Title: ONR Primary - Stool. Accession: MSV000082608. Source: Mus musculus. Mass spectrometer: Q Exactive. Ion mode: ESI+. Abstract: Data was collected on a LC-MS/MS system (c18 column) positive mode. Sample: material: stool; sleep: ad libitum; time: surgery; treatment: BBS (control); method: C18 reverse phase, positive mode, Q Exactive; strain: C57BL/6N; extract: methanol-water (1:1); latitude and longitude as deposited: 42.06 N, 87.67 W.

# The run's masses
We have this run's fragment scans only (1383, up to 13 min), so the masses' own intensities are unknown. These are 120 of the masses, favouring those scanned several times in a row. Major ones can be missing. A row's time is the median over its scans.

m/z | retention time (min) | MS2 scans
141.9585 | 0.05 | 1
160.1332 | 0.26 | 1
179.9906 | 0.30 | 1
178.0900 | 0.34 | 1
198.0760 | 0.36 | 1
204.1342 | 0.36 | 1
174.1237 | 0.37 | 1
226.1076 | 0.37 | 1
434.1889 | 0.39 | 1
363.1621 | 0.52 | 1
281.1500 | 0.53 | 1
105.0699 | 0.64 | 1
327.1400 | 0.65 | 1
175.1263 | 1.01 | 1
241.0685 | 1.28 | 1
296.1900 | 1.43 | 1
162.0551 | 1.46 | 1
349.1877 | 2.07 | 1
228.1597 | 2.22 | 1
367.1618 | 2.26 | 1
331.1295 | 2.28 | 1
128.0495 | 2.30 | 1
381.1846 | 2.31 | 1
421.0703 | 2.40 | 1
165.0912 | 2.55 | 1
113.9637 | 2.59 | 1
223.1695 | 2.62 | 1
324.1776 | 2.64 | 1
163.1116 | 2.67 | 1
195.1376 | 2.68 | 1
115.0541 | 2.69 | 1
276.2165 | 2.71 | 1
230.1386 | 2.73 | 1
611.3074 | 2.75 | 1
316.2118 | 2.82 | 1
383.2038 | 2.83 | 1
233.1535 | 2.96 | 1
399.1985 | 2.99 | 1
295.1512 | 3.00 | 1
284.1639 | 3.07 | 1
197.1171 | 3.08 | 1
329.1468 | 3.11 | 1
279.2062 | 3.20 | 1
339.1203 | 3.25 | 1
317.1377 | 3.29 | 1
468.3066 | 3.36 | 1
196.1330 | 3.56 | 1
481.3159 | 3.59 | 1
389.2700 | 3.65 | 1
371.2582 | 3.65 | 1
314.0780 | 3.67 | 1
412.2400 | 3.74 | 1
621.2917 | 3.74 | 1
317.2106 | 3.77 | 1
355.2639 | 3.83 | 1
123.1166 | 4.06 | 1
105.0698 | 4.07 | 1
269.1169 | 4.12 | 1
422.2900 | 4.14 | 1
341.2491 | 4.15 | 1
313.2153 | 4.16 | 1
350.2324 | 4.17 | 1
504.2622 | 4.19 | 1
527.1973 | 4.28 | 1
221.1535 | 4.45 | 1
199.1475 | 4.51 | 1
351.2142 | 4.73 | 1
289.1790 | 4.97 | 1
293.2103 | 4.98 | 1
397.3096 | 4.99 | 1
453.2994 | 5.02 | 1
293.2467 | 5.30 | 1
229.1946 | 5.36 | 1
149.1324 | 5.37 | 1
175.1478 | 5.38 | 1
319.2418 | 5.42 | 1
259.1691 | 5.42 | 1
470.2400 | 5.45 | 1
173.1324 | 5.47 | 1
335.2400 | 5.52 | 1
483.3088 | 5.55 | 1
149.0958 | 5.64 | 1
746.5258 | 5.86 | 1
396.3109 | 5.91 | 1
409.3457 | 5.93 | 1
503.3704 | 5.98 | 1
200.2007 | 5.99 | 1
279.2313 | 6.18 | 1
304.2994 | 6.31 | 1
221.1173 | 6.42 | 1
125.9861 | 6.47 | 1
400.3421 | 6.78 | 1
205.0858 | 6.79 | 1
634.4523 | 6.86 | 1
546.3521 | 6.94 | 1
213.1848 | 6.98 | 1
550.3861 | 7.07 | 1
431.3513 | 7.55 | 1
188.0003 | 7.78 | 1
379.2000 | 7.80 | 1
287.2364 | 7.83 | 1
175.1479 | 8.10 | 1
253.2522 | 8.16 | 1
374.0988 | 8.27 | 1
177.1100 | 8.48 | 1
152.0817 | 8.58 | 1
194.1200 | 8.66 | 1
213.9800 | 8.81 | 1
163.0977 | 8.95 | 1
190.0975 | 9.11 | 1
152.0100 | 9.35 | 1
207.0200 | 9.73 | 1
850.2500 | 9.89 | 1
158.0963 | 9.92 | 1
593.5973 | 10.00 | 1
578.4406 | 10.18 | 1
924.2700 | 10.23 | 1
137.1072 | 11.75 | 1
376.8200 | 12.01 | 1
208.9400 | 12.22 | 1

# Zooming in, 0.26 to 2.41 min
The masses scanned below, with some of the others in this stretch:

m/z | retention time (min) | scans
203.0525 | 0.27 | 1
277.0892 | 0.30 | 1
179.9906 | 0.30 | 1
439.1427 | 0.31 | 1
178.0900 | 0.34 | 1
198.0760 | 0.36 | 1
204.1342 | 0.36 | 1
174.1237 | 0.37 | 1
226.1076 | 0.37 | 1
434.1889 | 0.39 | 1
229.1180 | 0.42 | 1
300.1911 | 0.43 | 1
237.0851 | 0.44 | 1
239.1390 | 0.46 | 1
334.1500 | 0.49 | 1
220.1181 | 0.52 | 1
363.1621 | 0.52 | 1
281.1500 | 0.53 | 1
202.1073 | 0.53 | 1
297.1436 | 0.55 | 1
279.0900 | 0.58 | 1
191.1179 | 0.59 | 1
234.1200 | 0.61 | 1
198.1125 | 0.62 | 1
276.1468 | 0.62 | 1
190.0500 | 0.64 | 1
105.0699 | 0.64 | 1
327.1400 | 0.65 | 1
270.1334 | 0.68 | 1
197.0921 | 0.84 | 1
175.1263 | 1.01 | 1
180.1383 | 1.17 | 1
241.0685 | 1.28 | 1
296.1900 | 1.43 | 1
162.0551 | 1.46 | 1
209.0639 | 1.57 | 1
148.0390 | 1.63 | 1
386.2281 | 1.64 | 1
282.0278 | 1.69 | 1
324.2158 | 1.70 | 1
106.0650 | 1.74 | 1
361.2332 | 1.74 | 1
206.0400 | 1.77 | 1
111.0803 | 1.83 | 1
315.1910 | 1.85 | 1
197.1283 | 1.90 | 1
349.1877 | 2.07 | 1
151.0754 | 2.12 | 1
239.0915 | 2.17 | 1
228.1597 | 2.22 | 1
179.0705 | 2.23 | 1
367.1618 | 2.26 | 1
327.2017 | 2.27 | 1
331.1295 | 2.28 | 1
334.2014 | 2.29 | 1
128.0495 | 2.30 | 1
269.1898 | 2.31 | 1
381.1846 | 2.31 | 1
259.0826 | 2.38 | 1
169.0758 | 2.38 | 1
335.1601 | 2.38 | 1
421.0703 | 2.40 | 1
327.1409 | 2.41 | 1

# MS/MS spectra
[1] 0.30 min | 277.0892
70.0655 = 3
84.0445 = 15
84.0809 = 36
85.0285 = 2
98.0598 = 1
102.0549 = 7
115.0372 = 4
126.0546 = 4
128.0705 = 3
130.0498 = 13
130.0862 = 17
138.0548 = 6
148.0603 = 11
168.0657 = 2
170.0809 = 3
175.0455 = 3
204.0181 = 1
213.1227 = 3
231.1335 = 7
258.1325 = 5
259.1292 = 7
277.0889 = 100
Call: Losses from the precursor: C6H10O5 to 115.0372. Small ions: 138.0548 C7H8NO2+, 130.0862 C6H12NO2+, 130.0498 C5H8NO3+, 128.0705 C6H10NO2+, 102.0549 C4H8NO2+, 84.0809 C5H10N+, 84.0445 C4H6NO+, 70.0655 C4H8N+. Often a marker: 84.0809 (lysine or pipecolate immonium), 84.0445 (glutamate or glutamine fragment); isomers are possible. No formula scored well. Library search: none.

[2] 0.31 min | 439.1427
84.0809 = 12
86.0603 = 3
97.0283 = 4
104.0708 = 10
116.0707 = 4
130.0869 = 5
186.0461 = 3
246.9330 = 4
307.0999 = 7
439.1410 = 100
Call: Losses from the precursor: C5H8O4 to 307.0999. Small ions: 130.0869 C6H12NO2+, 116.0707 C5H10NO2+, 104.0708 C4H10NO2+, 97.0283 C5H5O2+, 86.0603 C4H8NO+, 84.0809 C5H10N+. Often a marker: 84.0809 (lysine or pipecolate immonium); isomers are possible. Tentative formulas, best first: C22H23N4O4S+ 0.22. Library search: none.

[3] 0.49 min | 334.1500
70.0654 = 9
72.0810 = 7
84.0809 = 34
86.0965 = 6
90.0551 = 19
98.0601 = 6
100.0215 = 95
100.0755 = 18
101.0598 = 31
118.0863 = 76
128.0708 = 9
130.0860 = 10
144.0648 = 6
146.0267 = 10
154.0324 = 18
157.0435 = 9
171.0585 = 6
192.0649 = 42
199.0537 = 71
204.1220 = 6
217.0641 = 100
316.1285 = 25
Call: Small ions: 144.0648 C6H10NO3+, 130.0860 C6H12NO2+, 128.0708 C6H10NO2+, 118.0863 C5H12NO2+, 101.0598 C5H9O2+, 100.0755 C5H10NO+, 98.0601 C5H8NO+, 90.0551 C3H8NO2+, 86.0965 C5H12N+, 84.0809 C5H10N+, 72.0810 C4H10N+, 70.0654 C4H8N+. Often a marker: 84.0809 (lysine or pipecolate immonium); isomers are possible. No formula scored well. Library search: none.

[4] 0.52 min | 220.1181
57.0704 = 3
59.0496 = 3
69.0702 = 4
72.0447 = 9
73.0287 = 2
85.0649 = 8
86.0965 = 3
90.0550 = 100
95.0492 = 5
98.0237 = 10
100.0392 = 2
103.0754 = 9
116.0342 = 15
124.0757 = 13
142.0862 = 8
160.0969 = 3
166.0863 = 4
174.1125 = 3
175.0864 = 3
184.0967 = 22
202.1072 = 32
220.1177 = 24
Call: [M+H]+ of pantothenic acid (C9H17NO5); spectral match. CC(C)(CO)C(O)C(=O)NCCC(=O)O A positional isomer or stereoisomer could give the same spectrum. (Organic oxygen compounds / Organooxygen compounds).
Peak assignments:
220.1177 = C9H18NO5+ (precursor)
202.1072 = C9H16NO4+
184.0967 = C9H14NO3+
174.1125 = C8H16NO3+
166.0863 = C9H12NO2+
160.0969 = C7H14NO3+ (piece *CNC(=O)C(O)C(C)(C)CO)
142.0862 = C7H12NO2+
124.0757 = C7H10NO+
116.0342 = C4H6NO3+ (piece *C(=O)NCCC(=O)O)
103.0754 = C5H11O2+ (piece *C(O)C(C)(C)CO)
100.0392 = C4H6NO2+
98.0237 = C4H4NO2+
95.0492 = C6H7O+
90.0550 = C3H8NO2+
86.0965 = C5H12N+
85.0649 = C5H9O+
73.0287 = C3H5O2+
72.0447 = C3H6NO+
69.0702 = C5H9+
59.0496 = C3H7O+
57.0704 = C4H9+

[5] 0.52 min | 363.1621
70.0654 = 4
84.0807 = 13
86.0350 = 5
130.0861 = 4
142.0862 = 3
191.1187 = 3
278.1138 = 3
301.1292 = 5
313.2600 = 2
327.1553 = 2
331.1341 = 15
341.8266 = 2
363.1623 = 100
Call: Small ions: 142.0862 C7H12NO2+, 130.0861 C6H12NO2+, 84.0807 C5H10N+, 70.0654 C4H8N+. Often a marker: 84.0807 (lysine or pipecolate immonium), 70.0654 (proline immonium); isomers are possible. No formula scored well. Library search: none.

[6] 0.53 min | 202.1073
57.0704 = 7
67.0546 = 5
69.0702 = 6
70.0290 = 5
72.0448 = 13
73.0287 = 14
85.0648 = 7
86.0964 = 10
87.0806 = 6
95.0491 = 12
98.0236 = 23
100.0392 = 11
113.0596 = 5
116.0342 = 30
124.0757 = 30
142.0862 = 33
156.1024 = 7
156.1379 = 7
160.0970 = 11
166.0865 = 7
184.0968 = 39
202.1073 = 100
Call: Elutes with scan 4, and together they fit one molecule, C9H17NO5, as [M+H]+ there and [M+H-H2O]+ here. That would make the ion C9H16NO4+.
Peak assignments:
202.1073 = C9H16NO4+ (precursor)
184.0968 = C9H14NO3+
166.0865 = C9H12NO2+
160.0970 = C7H14NO3+
156.1024 = C8H14NO2+
142.0862 = C7H12NO2+
124.0757 = C7H10NO+
116.0342 = C4H6NO3+
113.0596 = C6H9O2+
100.0392 = C4H6NO2+
98.0236 = C4H4NO2+
95.0491 = C6H7O+
87.0806 = C5H11O+
86.0964 = C5H12N+
85.0648 = C5H9O+
73.0287 = C3H5O2+
72.0448 = C3H6NO+
70.0290 = C3H4NO+
69.0702 = C5H9+
67.0546 = C5H7+
57.0704 = C4H9+

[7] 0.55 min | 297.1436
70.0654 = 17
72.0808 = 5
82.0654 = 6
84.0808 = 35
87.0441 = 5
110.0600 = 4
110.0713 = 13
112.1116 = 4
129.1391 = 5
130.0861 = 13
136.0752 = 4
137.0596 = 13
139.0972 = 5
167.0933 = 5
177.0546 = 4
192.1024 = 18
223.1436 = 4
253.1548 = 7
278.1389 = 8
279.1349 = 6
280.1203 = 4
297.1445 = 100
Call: Best ion formula, uncertain: C14H21N2O5+. (p = 0.55).
Peak assignments:
297.1445 = C14H21N2O5+ (precursor)
279.1349 = C14H19N2O4+
253.1548 = C13H21N2O3+
223.1436 = C12H19N2O2+
192.1024 = C11H14NO2+
177.0546 = C10H9O3+
167.0933 = C9H13NO2+•
137.0596 = C8H9O2+
136.0752 = C8H10NO+
130.0861 = C6H12NO2+
129.1391 = C7H17N2+
112.1116 = C7H14N+
110.0600 = C6H8NO+
87.0441 = C4H7O2+
84.0808 = C5H10N+
82.0654 = C5H8N+
72.0808 = C4H10N+
70.0654 = C4H8N+

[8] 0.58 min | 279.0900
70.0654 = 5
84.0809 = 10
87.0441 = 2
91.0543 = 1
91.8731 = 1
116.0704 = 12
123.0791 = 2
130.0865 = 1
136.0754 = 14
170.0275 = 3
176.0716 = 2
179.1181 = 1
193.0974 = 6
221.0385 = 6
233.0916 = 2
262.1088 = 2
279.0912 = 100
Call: Small ions: 91.0543 C7H7+, 87.0441 C4H7O2+, 84.0809 C5H10N+, 70.0654 C4H8N+. Often a marker: 84.0809 (lysine or pipecolate immonium), 70.0654 (proline immonium); isomers are possible. Tentative formulas, best first: C12H15N4O2S+ 0.22. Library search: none.

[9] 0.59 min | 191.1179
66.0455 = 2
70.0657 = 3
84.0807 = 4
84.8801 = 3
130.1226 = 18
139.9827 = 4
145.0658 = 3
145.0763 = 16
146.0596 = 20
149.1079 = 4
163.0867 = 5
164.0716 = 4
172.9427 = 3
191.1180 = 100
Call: Ion formula C11H15N2O+; adduct and structure open. (p = 0.99).
Peak assignments:
191.1180 = C11H15N2O+ (precursor)
163.0867 = C9H11N2O+
149.1079 = C9H13N2+
146.0596 = C9H8NO+
145.0763 = C9H9N2+
84.0807 = C5H10N+
70.0657 = C4H8N+

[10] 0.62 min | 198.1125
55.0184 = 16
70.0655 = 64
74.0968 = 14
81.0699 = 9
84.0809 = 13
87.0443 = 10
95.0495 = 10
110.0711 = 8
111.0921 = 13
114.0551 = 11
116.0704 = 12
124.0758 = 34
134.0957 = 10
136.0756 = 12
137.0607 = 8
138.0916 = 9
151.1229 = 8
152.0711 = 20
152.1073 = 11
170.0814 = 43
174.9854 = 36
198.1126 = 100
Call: Ion formula C10H16NO3+; adduct and structure open. (p = 1.00).
Peak assignments:
198.1126 = C10H16NO3+ (precursor)
170.0814 = C8H12NO3+
152.1073 = C9H14NO+
152.0711 = C8H10NO2+
138.0916 = C8H12NO+
136.0756 = C8H10NO+
134.0957 = C9H12N+
124.0758 = C7H10NO+
116.0704 = C5H10NO2+
114.0551 = C5H8NO2+
95.0495 = C6H7O+
87.0443 = C4H7O2+
84.0809 = C5H10N+
81.0699 = C6H9+
74.0968 = C4H12N+
70.0655 = C4H8N+
55.0184 = C3H3O+

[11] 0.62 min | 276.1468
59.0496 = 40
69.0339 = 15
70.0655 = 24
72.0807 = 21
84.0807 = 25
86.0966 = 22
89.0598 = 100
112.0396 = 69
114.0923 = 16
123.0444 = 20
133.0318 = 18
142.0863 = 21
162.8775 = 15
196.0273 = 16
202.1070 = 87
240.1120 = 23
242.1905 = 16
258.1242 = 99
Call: Small ions: 142.0863 C7H12NO2+, 112.0396 C5H6NO2+, 89.0598 C4H9O2+, 86.0966 C5H12N+, 84.0807 C5H10N+, 72.0807 C4H10N+, 70.0655 C4H8N+, 69.0339 C4H5O+, 59.0496 C3H7O+. Often a marker: 89.0598 (polyethylene glycol unit), 86.0966 (leucine or isoleucine immonium), 84.0807 (lysine or pipecolate immonium); isomers are possible. No formula scored well. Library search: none.

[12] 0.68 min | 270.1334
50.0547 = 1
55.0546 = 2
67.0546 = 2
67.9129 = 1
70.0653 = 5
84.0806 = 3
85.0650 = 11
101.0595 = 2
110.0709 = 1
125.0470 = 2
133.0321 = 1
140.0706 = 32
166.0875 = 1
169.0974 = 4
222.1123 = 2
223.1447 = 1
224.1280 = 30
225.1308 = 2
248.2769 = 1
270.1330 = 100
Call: Best ion formula, uncertain: C13H20NO5+. (p = 0.82).
Peak assignments:
270.1330 = C13H20NO5+ (precursor)
224.1280 = C12H18NO3+
222.1123 = C12H16NO3+
140.0706 = C7H10NO2+
101.0595 = C5H9O2+
85.0650 = C5H9O+
84.0806 = C5H10N+
70.0653 = C4H8N+
67.0546 = C5H7+
55.0546 = C4H7+

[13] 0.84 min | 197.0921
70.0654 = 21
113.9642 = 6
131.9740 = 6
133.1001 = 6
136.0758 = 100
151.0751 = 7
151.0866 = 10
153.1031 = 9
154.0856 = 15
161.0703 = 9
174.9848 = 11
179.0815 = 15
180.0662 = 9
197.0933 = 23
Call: Ion formula C9H13N2O3+; adduct and structure open. (p = 1.00).
Peak assignments:
197.0933 = C9H13N2O3+ (precursor)
180.0662 = C9H10NO3+
179.0815 = C9H11N2O2+
161.0703 = C9H9N2O+
154.0856 = C8H12NO2+
153.1031 = C8H13N2O+
151.0866 = C8H11N2O+
136.0758 = C8H10NO+
70.0654 = C4H8N+

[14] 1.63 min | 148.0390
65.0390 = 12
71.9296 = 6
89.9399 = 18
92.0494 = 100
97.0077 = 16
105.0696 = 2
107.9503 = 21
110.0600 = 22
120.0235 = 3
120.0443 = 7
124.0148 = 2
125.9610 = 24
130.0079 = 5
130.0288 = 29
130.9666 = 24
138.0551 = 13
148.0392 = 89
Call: Ion formula C8H6NO2+; adduct and structure open. (p = 0.99).
Peak assignments:
148.0392 = C8H6NO2+ (precursor)
120.0443 = C7H6NO+
92.0494 = C6H6N+
65.0390 = C5H5+
Possible structures for C8H7NO3 [M+H-H2O]+ (probability):
24% Formylanthranilic acid, O=CNc1ccccc1C(=O)O
3% Isatinic acid, Nc1ccccc1C(=O)C(=O)O
73% something else

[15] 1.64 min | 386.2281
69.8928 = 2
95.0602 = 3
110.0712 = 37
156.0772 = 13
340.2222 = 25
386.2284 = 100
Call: Best ion formula, uncertain: C18H32N3O6+. (p = 0.62).
Peak assignments:
386.2284 = C18H32N3O6+ (precursor)
340.2222 = C17H30N3O4+
156.0772 = C6H10N3O2+
110.0712 = C5H8N3+
95.0602 = C5H7N2+

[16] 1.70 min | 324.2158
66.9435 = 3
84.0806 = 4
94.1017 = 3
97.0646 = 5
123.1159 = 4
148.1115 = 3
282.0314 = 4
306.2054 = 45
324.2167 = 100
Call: Ion formula C18H30NO4+; adduct and structure open. (p = 0.98).
Peak assignments:
324.2167 = C18H30NO4+ (precursor)
306.2054 = C18H28NO3+
148.1115 = C10H14N+
123.1159 = C9H15+
97.0646 = C6H9O+
84.0806 = C5H10N+

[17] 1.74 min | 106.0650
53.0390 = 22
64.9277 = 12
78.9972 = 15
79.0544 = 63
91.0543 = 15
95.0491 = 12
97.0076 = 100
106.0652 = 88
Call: Ion formula C7H8N+; adduct and structure open. A better scan would help confirm this.

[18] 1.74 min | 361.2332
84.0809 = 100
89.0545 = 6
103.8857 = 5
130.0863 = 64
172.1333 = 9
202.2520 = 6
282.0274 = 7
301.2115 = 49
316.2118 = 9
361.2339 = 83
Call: Likely formula C17H32N2O6 ([M+H]+, ion C17H33N2O6+). (p = 0.93). Likely class: Carboxylic acids and derivatives.
Peak assignments:
361.2339 = C17H33N2O6+ (precursor)
316.2118 = C16H30NO5+
301.2115 = C15H29N2O4+
172.1333 = C9H18NO2+
130.0863 = C6H12NO2+
84.0809 = C5H10N+

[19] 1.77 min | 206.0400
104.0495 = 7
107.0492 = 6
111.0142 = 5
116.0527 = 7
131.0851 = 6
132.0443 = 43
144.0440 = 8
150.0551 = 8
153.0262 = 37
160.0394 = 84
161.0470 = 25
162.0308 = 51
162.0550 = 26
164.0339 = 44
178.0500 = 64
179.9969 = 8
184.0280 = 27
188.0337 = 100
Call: Small ions: 104.0495 C7H6N+. No formula scored well. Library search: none.

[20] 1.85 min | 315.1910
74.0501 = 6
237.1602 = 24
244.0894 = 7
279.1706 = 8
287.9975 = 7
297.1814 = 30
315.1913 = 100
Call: Ion formula C15H27N2O5+; adduct and structure open. (p = 0.99).
Peak assignments:
315.1913 = C15H27N2O5+ (precursor)
297.1814 = C15H25N2O4+
279.1706 = C15H23N2O3+
237.1602 = C13H21N2O2+

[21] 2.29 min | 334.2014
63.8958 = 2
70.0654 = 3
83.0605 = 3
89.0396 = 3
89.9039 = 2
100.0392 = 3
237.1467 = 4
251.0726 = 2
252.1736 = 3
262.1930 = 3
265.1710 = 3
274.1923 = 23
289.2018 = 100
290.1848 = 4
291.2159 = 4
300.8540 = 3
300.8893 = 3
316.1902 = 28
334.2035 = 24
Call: Ion formula C19H28NO4+; adduct and structure open. A better scan would help confirm this.

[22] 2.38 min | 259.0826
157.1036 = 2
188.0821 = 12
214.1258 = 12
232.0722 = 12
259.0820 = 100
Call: Best ion formula, uncertain: C12H11N4O3+. (p = 0.59).
Peak assignments:
259.0820 = C12H11N4O3+ (precursor)
232.0722 = C11H10N3O3+
188.0821 = C10H10N3O+
Possible structures for C12H10N4O3 [M+H]+ (probability):
14% Cc1cc2[nH]c3nc(=O)[nH]c(=O)c-3nc2c(O)c1C (in silico)
86% something else

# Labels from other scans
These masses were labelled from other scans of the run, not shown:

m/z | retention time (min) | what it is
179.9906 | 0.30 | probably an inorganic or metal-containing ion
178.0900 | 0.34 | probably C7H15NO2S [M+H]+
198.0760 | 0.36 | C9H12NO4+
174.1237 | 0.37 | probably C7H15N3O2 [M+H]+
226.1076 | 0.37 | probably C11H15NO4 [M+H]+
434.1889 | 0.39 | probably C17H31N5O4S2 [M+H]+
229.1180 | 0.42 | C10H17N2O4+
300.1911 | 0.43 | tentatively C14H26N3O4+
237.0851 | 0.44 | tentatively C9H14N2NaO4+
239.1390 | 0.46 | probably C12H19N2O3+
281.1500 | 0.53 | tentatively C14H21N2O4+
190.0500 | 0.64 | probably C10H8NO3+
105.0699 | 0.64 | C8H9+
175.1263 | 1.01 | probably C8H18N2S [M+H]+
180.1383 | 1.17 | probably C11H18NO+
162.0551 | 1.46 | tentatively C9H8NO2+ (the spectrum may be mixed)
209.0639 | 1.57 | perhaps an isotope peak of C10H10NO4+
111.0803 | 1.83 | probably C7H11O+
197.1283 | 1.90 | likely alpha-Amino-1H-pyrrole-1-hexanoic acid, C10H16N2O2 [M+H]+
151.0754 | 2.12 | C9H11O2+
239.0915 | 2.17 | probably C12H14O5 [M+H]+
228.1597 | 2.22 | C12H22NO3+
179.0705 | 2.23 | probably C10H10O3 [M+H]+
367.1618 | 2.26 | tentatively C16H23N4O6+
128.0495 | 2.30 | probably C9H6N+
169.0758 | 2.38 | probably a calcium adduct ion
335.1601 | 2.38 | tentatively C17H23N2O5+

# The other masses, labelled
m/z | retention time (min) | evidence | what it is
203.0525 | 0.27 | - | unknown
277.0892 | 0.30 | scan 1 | unknown
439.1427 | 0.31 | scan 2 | unknown
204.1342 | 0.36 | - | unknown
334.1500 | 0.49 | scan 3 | unknown
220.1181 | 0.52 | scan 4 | putatively pantothenic acid, C9H17NO5 [M+H]+
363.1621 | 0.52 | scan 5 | unknown
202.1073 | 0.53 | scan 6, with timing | probably [M+H-H2O]+ of the molecule that gives 220.1181 (putatively pantothenic acid)
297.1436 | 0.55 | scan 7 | tentatively C14H21N2O5+
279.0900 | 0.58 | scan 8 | unknown
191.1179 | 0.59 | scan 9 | C11H15N2O+
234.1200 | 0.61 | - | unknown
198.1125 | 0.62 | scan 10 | C10H16NO3+
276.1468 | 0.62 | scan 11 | unknown
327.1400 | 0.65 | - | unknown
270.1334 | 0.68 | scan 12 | tentatively C13H20NO5+
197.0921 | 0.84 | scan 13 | C9H13N2O3+
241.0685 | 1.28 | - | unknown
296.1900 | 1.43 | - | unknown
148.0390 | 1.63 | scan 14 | C8H6NO2+
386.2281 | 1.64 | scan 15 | tentatively C18H32N3O6+
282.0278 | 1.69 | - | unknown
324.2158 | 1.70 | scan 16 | C18H30NO4+
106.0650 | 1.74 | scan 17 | probably C7H8N+
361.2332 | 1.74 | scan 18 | probably C17H32N2O6 [M+H]+
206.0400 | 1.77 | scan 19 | unknown
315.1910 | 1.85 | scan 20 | C15H27N2O5+
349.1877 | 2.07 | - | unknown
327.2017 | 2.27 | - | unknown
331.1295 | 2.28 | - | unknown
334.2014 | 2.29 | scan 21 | probably C19H28NO4+
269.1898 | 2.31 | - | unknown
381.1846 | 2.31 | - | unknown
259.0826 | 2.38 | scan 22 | tentatively C12H11N4O3+
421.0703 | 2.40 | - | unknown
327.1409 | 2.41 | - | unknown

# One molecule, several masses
- At 0.52 min, 2 masses probably come from one molecule, putatively pantothenic acid (C9H17NO5): 220.1181 [M+H]+ and 202.1073 [M+H-H2O]+.